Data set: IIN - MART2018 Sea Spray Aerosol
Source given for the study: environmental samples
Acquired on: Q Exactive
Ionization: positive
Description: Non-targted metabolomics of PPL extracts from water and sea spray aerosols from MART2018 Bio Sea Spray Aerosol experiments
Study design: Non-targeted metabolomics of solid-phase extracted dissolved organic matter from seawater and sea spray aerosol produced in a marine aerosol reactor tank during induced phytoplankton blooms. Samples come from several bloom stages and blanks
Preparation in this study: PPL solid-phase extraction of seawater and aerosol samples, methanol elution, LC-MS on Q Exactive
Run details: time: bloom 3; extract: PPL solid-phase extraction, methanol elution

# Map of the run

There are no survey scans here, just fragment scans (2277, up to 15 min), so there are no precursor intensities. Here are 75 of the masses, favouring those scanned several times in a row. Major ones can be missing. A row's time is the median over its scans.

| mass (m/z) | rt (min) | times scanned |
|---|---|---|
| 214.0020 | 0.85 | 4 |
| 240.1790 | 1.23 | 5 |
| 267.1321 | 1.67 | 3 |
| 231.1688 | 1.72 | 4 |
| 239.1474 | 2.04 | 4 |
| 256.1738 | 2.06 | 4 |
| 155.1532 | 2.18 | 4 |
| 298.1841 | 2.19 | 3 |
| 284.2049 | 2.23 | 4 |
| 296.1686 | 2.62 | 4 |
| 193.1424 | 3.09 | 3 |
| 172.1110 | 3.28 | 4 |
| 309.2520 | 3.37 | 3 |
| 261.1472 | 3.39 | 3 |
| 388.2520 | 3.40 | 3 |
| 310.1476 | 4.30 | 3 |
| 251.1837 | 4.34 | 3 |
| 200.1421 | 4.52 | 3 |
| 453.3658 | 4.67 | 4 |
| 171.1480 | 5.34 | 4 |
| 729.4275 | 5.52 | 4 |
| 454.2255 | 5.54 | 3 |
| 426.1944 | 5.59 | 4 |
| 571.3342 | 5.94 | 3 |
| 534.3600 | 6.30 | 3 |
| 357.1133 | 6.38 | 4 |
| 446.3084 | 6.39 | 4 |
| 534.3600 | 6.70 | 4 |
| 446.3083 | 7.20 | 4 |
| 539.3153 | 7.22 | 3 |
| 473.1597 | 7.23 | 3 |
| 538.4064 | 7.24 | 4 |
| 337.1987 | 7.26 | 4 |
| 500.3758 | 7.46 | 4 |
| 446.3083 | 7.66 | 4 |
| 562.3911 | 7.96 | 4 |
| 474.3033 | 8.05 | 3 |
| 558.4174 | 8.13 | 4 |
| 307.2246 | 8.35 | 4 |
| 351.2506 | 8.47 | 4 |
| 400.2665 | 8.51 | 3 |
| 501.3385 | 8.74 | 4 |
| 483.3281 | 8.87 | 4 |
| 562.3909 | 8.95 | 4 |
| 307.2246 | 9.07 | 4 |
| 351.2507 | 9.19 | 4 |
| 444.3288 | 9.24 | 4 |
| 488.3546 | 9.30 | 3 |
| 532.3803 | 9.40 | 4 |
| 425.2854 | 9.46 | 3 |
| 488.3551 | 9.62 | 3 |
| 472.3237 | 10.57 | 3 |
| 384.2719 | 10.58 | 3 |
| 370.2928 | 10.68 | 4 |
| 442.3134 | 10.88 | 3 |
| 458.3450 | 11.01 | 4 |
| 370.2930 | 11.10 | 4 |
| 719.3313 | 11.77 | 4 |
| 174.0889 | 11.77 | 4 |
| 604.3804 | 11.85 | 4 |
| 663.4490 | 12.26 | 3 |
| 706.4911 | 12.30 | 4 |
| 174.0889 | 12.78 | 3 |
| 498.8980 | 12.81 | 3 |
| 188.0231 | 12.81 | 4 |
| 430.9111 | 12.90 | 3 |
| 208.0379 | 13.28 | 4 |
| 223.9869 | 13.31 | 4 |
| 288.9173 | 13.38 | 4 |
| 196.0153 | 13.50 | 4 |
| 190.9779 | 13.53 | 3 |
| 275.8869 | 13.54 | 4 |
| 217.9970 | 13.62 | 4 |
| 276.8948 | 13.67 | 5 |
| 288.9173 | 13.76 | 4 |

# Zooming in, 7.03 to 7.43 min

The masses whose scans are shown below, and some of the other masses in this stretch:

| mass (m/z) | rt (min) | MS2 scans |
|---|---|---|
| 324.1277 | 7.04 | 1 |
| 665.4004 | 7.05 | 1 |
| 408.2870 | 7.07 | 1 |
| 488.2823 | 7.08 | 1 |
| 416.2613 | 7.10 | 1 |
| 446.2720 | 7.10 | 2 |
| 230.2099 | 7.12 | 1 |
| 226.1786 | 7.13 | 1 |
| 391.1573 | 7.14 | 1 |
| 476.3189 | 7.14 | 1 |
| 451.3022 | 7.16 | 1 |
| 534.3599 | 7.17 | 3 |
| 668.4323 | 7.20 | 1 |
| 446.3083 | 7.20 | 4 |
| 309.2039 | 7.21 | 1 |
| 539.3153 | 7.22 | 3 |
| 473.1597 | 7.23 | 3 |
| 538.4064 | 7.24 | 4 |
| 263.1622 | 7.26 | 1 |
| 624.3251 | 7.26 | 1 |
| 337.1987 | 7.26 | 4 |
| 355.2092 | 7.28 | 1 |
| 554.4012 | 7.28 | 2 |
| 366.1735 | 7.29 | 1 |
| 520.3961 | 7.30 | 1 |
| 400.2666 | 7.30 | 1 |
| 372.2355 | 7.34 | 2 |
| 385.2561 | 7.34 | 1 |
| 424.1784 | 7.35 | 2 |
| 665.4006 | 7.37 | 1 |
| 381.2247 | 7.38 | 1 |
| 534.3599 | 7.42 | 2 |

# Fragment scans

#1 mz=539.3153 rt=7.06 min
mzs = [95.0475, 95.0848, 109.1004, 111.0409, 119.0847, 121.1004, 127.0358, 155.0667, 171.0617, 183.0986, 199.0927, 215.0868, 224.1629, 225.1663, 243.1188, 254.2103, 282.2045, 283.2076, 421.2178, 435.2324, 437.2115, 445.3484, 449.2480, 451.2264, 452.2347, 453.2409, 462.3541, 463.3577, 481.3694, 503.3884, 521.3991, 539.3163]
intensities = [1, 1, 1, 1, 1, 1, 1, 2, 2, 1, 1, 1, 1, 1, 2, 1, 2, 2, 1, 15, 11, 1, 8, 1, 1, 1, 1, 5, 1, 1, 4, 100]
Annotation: Tentative composition C27H48NaO9+.
Annotated peaks:
109.1004: C8H13+
111.0409: C4H8NaO2+
127.0358: C4H8NaO3+
155.0667: C6H12NaO3+
171.0617: C6H12NaO4+
199.0927: C8H16NaO4+
243.1188: C10H20NaO5+
421.2178: C21H34NaO7+
435.2324: C22H36NaO7+
437.2115: C21H34NaO8+
449.2480: C23H38NaO7+ (C4H10O2 lost)
451.2264: C22H36NaO8+ (C5H12O lost)
539.3163: precursor

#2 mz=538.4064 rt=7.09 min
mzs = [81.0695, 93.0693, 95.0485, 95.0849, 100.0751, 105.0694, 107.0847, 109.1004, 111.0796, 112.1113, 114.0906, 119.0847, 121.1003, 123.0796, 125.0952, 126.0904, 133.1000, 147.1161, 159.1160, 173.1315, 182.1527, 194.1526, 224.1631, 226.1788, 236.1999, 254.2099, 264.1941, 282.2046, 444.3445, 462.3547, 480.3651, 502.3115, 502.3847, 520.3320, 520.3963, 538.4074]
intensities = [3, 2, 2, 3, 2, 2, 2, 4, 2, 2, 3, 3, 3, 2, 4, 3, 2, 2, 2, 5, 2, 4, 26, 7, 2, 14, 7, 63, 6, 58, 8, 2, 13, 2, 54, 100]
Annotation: Composition C31H56NO6+; not identified further.
Annotated peaks:
81.0695: C6H9+
95.0849: C7H11+
109.1004: C8H13+
114.0906: C6H12NO+
119.0847: C9H11+
121.1003: C9H13+
125.0952: C8H13O+
126.0904: C7H12NO+
173.1315: C13H17+
194.1526: C12H20NO+
224.1631: C13H22NO2+
226.1788: C13H24NO2+
254.2099: C15H28NO2+
264.1941: C16H26NO2+
282.2046: C16H28NO3+
444.3445: C28H46NO3+
462.3547: C28H48NO4+ (C3H8O2 lost)
480.3651: C28H50NO5+ (C3H6O lost)
502.3847: C31H52NO4+ (2 H2O lost)
520.3963: C31H54NO5+ (H2O lost)
538.4074: precursor

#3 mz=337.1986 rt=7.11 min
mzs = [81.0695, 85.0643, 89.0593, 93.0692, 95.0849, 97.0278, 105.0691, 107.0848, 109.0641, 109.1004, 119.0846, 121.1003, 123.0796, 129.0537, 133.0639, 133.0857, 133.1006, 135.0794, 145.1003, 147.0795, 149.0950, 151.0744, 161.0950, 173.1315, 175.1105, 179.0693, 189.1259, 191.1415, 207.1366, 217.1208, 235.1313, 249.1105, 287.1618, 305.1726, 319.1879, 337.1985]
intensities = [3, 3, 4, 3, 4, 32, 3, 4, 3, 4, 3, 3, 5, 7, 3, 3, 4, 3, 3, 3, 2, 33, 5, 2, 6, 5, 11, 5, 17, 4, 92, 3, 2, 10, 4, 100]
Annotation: Composition C19H29O5+; not identified further.
Annotated peaks:
95.0849: C7H11+
97.0278: C5H5O2+
107.0848: C8H11+
109.1004: C8H13+
123.0796: C8H11O+
129.0537: C6H9O3+
133.1006: C10H13+
151.0744: C9H11O2+
161.0950: C11H13O+
175.1105: C12H15O+
179.0693: C10H11O3+
189.1259: C13H17O+
191.1415: C13H19O+
207.1366: C13H19O2+
235.1313: C14H19O3+
305.1726: C18H25O4+ (CH4O lost)
319.1879: C19H27O4+ (H2O lost)
337.1985: precursor

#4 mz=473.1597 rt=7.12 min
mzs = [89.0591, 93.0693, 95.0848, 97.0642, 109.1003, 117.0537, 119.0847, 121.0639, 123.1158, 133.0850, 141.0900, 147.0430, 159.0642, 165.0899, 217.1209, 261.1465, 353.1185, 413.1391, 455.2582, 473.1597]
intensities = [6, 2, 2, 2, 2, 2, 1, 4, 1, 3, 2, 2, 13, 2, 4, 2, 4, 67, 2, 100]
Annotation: C19H30NaO12+; most likely C19H30O12 as [M+Na]+. No structure assigned. Class: Carboxylic acids and derivatives.
Annotated peaks:
89.0591: C4H9O2+
121.0639: C8H9O+
133.0850: C6H13O3+
159.0642: C7H11O4+
217.1209: C14H17O2+
353.1185: C15H22NaO8+
413.1391: C17H26NaO10+ (C2H4O2 lost)
473.1597: precursor
Chance of each structure for C19H30O12 [M+Na]+:
22% CC(=O)OCC(COC(C)=O)OCC(COC(COC(C)=O)COC(C)=O)OC(C)=O
12% CC(=O)OCC(COCC(COC(C)=O)OC(COC(C)=O)COC(C)=O)OC(C)=O
3% CC(=O)OCC(COCC(COCC(COC(C)=O)OC(C)=O)OC(C)=O)OC(C)=O (in silico)
3% CC(=O)OCC(COCC(COC(C)=O)OC(C)=O)OCC(COC(C)=O)OC(C)=O (in silico)
60% something else

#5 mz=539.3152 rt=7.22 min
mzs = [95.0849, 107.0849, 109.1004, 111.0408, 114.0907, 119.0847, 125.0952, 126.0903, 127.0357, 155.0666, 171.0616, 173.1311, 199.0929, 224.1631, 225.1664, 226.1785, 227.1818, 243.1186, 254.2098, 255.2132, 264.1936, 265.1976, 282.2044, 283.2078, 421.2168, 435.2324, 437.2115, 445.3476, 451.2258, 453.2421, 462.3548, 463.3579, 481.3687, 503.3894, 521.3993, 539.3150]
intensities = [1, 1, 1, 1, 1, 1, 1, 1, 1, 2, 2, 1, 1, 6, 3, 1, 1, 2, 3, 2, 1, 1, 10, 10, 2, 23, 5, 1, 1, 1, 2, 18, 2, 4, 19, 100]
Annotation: Tentative composition C27H48NaO9+.

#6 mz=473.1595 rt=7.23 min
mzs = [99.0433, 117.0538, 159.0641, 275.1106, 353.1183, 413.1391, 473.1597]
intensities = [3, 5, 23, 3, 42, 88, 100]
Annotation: Tentatively CC(=O)OCC(COC(C)=O)OCC(COC(COC(C)=O)COC(C)=O)OC(C)=O or a related isomer (C19H30O12, [M+Na]+). Class: Carboxylic acids and derivatives.
Annotated peaks:
117.0538: C5H9O3+
159.0641: C7H11O4+
353.1183: C15H22NaO8+
413.1391: C17H26NaO10+ (C2H4O2 lost)
473.1597: precursor
Chance of each structure for C19H30O12 [M+Na]+:
23% CC(=O)OCC(COC(C)=O)OCC(COC(COC(C)=O)COC(C)=O)OC(C)=O
12% CC(=O)OCC(COCC(COC(C)=O)OC(COC(C)=O)COC(C)=O)OC(C)=O
3% CC(=O)OCC(COCC(COCC(COC(C)=O)OC(C)=O)OC(C)=O)OC(C)=O (in silico)
3% CC(=O)OCC(COCC(COC(C)=O)OC(C)=O)OCC(COC(C)=O)OC(C)=O (in silico)
59% something else

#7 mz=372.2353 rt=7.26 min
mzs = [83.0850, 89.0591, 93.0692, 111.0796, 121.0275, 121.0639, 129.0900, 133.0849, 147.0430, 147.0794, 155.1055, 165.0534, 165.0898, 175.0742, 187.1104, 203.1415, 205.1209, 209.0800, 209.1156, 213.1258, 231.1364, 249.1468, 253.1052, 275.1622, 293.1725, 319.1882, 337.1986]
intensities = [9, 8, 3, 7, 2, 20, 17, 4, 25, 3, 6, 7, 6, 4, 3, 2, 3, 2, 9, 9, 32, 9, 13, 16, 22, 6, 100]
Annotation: C19H34NO6+; most likely C19H30O6 as [M+NH4]+. No structure assigned. Class: Organooxygen compounds.
Annotated peaks:
83.0850: C6H11+
89.0591: C4H9O2+
111.0796: C7H11O+
121.0639: C8H9O+
129.0900: C7H13O2+
147.0430: C9H7O2+
155.1055: C9H15O2+
165.0534: C9H9O3+
165.0898: C10H13O2+
209.1156: C12H17O3+
275.1622: C17H23O3+
293.1725: C17H25O4+
319.1882: C19H27O4+ (2 H2O + NH3 lost)
337.1986: C19H29O5+ (H2O + NH3 lost)

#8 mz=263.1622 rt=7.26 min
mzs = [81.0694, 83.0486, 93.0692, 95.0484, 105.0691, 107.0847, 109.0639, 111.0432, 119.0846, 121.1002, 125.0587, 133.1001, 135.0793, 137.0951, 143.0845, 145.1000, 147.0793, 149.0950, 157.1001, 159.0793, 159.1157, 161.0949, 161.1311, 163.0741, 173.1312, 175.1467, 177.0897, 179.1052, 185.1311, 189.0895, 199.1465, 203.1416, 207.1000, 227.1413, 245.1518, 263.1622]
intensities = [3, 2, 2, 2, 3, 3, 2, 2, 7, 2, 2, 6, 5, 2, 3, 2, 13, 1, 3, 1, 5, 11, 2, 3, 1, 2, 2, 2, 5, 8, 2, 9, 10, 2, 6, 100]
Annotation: Composition C16H23O3+; not identified further.
Annotated peaks:
81.0694: C6H9+
83.0486: C5H7O+
93.0692: C7H9+
95.0484: C6H7O+
105.0691: C8H9+
107.0847: C8H11+
109.0639: C7H9O+
111.0432: C6H7O2+
119.0846: C9H11+
121.1002: C9H13+
125.0587: C7H9O2+
133.1001: C10H13+
135.0793: C9H11O+
137.0951: C9H13O+
143.0845: C11H11+
145.1000: C11H13+
147.0793: C10H11O+
149.0950: C10H13O+
157.1001: C12H13+
159.0793: C11H11O+
159.1157: C12H15+
161.0949: C11H13O+
161.1311: C12H17+
163.0741: C10H11O2+
173.1312: C13H17+ (C3H6O3 lost)
175.1467: C13H19+ (C3H4O3 lost)
177.0897: C11H13O2+ (C5H10O lost)
179.1052: C11H15O2+ (C5H8O lost)
185.1311: C14H17+ (C2H6O3 lost)
189.0895: C12H13O2+ (C4H10O lost)
199.1465: C15H19+ (CH2O2 + H2O lost)
203.1416: C14H19O+ (C2H4O2 lost)
207.1000: C12H15O3+ (C4H8 lost)
227.1413: C16H19O+ (2 H2O lost)
245.1518: C16H21O2+ (H2O lost)
263.1622: precursor

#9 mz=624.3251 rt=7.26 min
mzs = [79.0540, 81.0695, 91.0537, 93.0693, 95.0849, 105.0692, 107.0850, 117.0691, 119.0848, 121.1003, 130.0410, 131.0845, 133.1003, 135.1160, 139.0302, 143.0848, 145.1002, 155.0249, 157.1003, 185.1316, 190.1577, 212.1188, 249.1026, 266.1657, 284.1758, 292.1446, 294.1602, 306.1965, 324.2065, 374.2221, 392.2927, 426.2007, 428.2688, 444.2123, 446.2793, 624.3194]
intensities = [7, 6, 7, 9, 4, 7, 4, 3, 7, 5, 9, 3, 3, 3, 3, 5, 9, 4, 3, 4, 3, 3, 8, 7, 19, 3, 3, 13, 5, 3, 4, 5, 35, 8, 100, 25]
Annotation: Tentative formulas, best first: C32H51NO9P+ 0.83. The first would be C32H50NO9P as [M+H]+. If C32H51NO9P+: assigned ions: 446.2793 C26H41NO3P+, 444.2123 C21H35NO7P+, 426.2007 C21H33NO6P+, 145.1002 C11H13+, 143.0848 C11H11+, 121.1003 C9H13+, 119.0848 C9H11+, 105.0692 C8H9+, 95.0849 C7H11+, 93.0693 C7H9+, 91.0537 C7H7+, 81.0695 C6H9+, 79.0540 C6H7+.

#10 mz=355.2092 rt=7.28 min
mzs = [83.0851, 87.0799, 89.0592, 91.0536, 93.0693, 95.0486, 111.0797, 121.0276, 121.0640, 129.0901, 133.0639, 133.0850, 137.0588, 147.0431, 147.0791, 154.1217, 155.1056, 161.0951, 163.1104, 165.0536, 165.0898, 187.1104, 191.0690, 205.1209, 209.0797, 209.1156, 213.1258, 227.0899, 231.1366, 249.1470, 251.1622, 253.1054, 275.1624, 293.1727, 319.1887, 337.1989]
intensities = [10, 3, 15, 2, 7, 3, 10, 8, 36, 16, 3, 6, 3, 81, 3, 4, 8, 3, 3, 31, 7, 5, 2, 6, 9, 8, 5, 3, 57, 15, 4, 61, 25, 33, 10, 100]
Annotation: Elutes with scan 7, and the two masses fit one molecule, C19H30O6, as [M+NH4]+ there and [M+H]+ here. The ion is then C19H31O6+.
Annotated peaks:
83.0851: C6H11+
89.0592: C4H9O2+
93.0693: C7H9+
111.0797: C7H11O+
121.0276: C7H5O2+
121.0640: C8H9O+
129.0901: C7H13O2+
133.0850: C6H13O3+
147.0431: C9H7O2+
155.1056: C9H15O2+
165.0536: C9H9O3+
165.0898: C10H13O2+
187.1104: C13H15O+
205.1209: C13H17O2+
209.0797: C11H13O4+
209.1156: C12H17O3+
249.1470: C15H21O3+
251.1622: C15H23O3+
253.1054: C13H17O5+
275.1624: C17H23O3+
293.1727: C17H25O4+ (C2H6O2 lost)
319.1887: C19H27O4+ (2 H2O lost)
337.1989: C19H29O5+ (H2O lost)

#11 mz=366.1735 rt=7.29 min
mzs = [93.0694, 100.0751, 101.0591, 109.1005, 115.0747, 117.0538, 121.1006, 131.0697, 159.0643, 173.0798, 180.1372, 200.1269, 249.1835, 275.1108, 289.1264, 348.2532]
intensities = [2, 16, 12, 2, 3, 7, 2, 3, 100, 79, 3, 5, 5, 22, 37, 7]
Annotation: Composition C15H28NO9+; not identified further.
Annotated peaks:
101.0591: C5H9O2+
117.0538: C5H9O3+
159.0643: C7H11O4+
173.0798: C8H13O4+
200.1269: C10H18NO3+
275.1108: C12H19O7+ (C3H9NO2 lost)
289.1264: C13H21O7+ (C2H7NO2 lost)

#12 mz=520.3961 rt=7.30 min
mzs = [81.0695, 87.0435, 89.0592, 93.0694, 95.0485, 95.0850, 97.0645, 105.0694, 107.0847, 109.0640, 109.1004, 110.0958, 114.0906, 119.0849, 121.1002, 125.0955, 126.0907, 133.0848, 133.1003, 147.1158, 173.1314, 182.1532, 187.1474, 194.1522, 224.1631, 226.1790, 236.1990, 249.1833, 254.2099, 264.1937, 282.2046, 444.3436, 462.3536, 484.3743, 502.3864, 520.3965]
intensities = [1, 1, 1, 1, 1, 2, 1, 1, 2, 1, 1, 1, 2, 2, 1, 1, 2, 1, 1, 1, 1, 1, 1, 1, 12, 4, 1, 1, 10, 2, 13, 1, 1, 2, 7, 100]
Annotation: Composition C31H54NO5+; not identified further. Class: Prenol lipids.
Annotated peaks:
81.0695: C6H9+
87.0435: C4H7O2+
93.0694: C7H9+
95.0485: C6H7O+
95.0850: C7H11+
97.0645: C6H9O+
105.0694: C8H9+
107.0847: C8H11+
109.0640: C7H9O+
109.1004: C8H13+
110.0958: C7H12N+
114.0906: C6H12NO+
119.0849: C9H11+
121.1002: C9H13+
125.0955: C8H13O+
126.0907: C7H12NO+
133.1003: C10H13+
147.1158: C11H15+
173.1314: C13H17+
182.1532: C11H20NO+
187.1474: C14H19+
194.1522: C12H20NO+
224.1631: C13H22NO2+
226.1790: C13H24NO2+
236.1990: C15H26NO+
249.1833: C16H25O2+
254.2099: C15H28NO2+
264.1937: C16H26NO2+
282.2046: C16H28NO3+
444.3436: C28H46NO3+ (C3H8O2 lost)
462.3536: C28H48NO4+ (C3H6O lost)
484.3743: C31H50NO3+ (2 H2O lost)
502.3864: C31H52NO4+ (H2O lost)
520.3965: precursor

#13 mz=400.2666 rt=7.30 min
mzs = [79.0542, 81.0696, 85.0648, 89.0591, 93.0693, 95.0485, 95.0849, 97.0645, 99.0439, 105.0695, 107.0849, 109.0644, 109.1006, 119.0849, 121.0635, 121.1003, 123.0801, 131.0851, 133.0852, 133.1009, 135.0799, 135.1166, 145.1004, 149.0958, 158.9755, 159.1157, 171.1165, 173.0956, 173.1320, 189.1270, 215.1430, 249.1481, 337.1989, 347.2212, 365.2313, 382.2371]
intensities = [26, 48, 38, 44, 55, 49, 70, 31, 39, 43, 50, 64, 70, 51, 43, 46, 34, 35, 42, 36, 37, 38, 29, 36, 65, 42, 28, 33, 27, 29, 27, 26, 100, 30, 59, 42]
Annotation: C21H38NO6+; most likely C21H34O6 as [M+NH4]+. No structure assigned.
Annotated peaks:
79.0542: C6H7+
81.0696: C6H9+
85.0648: C5H9O+
93.0693: C7H9+
95.0485: C6H7O+
95.0849: C7H11+
97.0645: C6H9O+
99.0439: C5H7O2+
105.0695: C8H9+
107.0849: C8H11+
109.0644: C7H9O+
109.1006: C8H13+
119.0849: C9H11+
121.0635: C8H9O+
121.1003: C9H13+
123.0801: C8H11O+
131.0851: C10H11+
133.1009: C10H13+
135.0799: C9H11O+
135.1166: C10H15+
145.1004: C11H13+
149.0958: C10H13O+
159.1157: C12H15+
171.1165: C13H15+
173.0956: C12H13O+
173.1320: C13H17+
189.1270: C13H17O+
337.1989: C19H29O5+

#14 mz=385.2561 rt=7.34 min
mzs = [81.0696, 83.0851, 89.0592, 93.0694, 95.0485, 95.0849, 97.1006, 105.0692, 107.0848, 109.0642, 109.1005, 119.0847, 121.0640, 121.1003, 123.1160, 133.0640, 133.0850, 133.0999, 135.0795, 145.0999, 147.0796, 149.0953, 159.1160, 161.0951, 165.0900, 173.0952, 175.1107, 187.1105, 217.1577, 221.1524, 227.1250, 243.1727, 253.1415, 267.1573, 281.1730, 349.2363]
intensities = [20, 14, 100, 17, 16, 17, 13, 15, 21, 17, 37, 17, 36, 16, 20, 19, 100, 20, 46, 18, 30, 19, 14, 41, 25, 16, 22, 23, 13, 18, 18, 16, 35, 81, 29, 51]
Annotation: C21H37O6+; most likely C21H36O6 as [M+H]+. No structure assigned.
Annotated peaks:
81.0696: C6H9+
83.0851: C6H11+
93.0694: C7H9+
95.0485: C6H7O+
95.0849: C7H11+
97.1006: C7H13+
105.0692: C8H9+
107.0848: C8H11+
109.0642: C7H9O+
109.1005: C8H13+
119.0847: C9H11+
121.0640: C8H9O+
121.1003: C9H13+
123.1160: C9H15+
133.0640: C9H9O+
133.0999: C10H13+
135.0795: C9H11O+
145.0999: C11H13+
147.0796: C10H11O+
149.0953: C10H13O+
159.1160: C12H15+
161.0951: C11H13O+
165.0900: C10H13O2+
173.0952: C12H13O+
175.1107: C12H15O+
187.1105: C13H15O+
221.1524: C14H21O2+
253.1415: C14H21O4+
267.1573: C15H23O4+
281.1730: C16H25O4+
349.2363: C21H33O4+ (2 H2O lost)

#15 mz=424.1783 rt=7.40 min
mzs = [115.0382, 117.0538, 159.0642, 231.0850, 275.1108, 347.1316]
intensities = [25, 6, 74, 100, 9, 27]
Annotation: C17H30NO11+; most likely C17H26O11 as [M+NH4]+. No structure assigned. Class: Carboxylic acids and derivatives.
Annotated peaks:
115.0382: C5H7O3+
117.0538: C5H9O3+
159.0642: C7H11O4+
231.0850: C10H15O6+
275.1108: C12H19O7+
347.1316: C15H23O9+ (C2H7NO2 lost)

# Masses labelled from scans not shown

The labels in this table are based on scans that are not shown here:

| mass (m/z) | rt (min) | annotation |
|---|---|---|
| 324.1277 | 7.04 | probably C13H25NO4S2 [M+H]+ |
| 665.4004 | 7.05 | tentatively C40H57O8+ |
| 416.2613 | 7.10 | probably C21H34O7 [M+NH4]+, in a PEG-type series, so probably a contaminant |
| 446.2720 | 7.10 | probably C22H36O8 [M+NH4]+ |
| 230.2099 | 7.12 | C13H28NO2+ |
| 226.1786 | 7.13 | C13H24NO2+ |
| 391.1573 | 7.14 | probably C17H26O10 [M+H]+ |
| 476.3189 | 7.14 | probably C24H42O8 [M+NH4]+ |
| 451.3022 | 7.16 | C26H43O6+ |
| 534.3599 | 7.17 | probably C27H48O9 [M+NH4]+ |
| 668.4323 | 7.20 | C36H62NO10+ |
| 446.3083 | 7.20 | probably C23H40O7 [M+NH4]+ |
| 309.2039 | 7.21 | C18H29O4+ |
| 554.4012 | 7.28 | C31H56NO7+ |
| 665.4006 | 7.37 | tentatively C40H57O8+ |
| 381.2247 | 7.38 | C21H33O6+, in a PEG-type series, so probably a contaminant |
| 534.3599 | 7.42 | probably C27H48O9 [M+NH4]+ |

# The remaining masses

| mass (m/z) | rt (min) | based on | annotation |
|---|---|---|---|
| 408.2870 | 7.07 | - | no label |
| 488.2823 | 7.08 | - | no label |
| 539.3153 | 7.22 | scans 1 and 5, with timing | probably [M+Na]+ of the molecule that gives 534.3599 (C27H48O9) |
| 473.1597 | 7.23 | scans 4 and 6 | tentatively CC(=O)OCC(COC(C)=O)OCC(COC(COC(C)=O)COC(C)=O)OC(C)=O or an isomer, C19H30O12 [M+Na]+, usually a lab contaminant |
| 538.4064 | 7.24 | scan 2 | C31H56NO6+ |
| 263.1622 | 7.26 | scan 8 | C16H23O3+ |
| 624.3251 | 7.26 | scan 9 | no label |
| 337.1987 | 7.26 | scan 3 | C19H29O5+, in a PEG-type series, so probably a contaminant |
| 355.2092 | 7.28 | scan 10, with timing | probably [M+H]+ of the molecule that gives 372.2355 (C19H30O6), in a PEG-type series, so probably a contaminant |
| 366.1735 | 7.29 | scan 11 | C15H28NO9+ |
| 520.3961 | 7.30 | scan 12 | C31H54NO5+ |
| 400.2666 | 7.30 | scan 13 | probably C21H34O6 [M+NH4]+ |
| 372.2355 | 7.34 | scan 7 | probably C19H30O6 [M+NH4]+, in a PEG-type series, so probably a contaminant |
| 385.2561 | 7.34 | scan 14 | probably C21H36O6 [M+H]+ |
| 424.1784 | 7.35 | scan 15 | probably C17H26O11 [M+NH4]+ |

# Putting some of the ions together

- At 7.17 min, 2 masses probably come from one molecule, C27H48O9: 534.3599 [M+NH4]+ and 539.3153 [M+Na]+.
- At 7.34 min, 2 masses probably come from one molecule, C19H30O6, in a PEG-type series, so probably a contaminant: 372.2355 [M+NH4]+ and 355.2092 [M+H]+.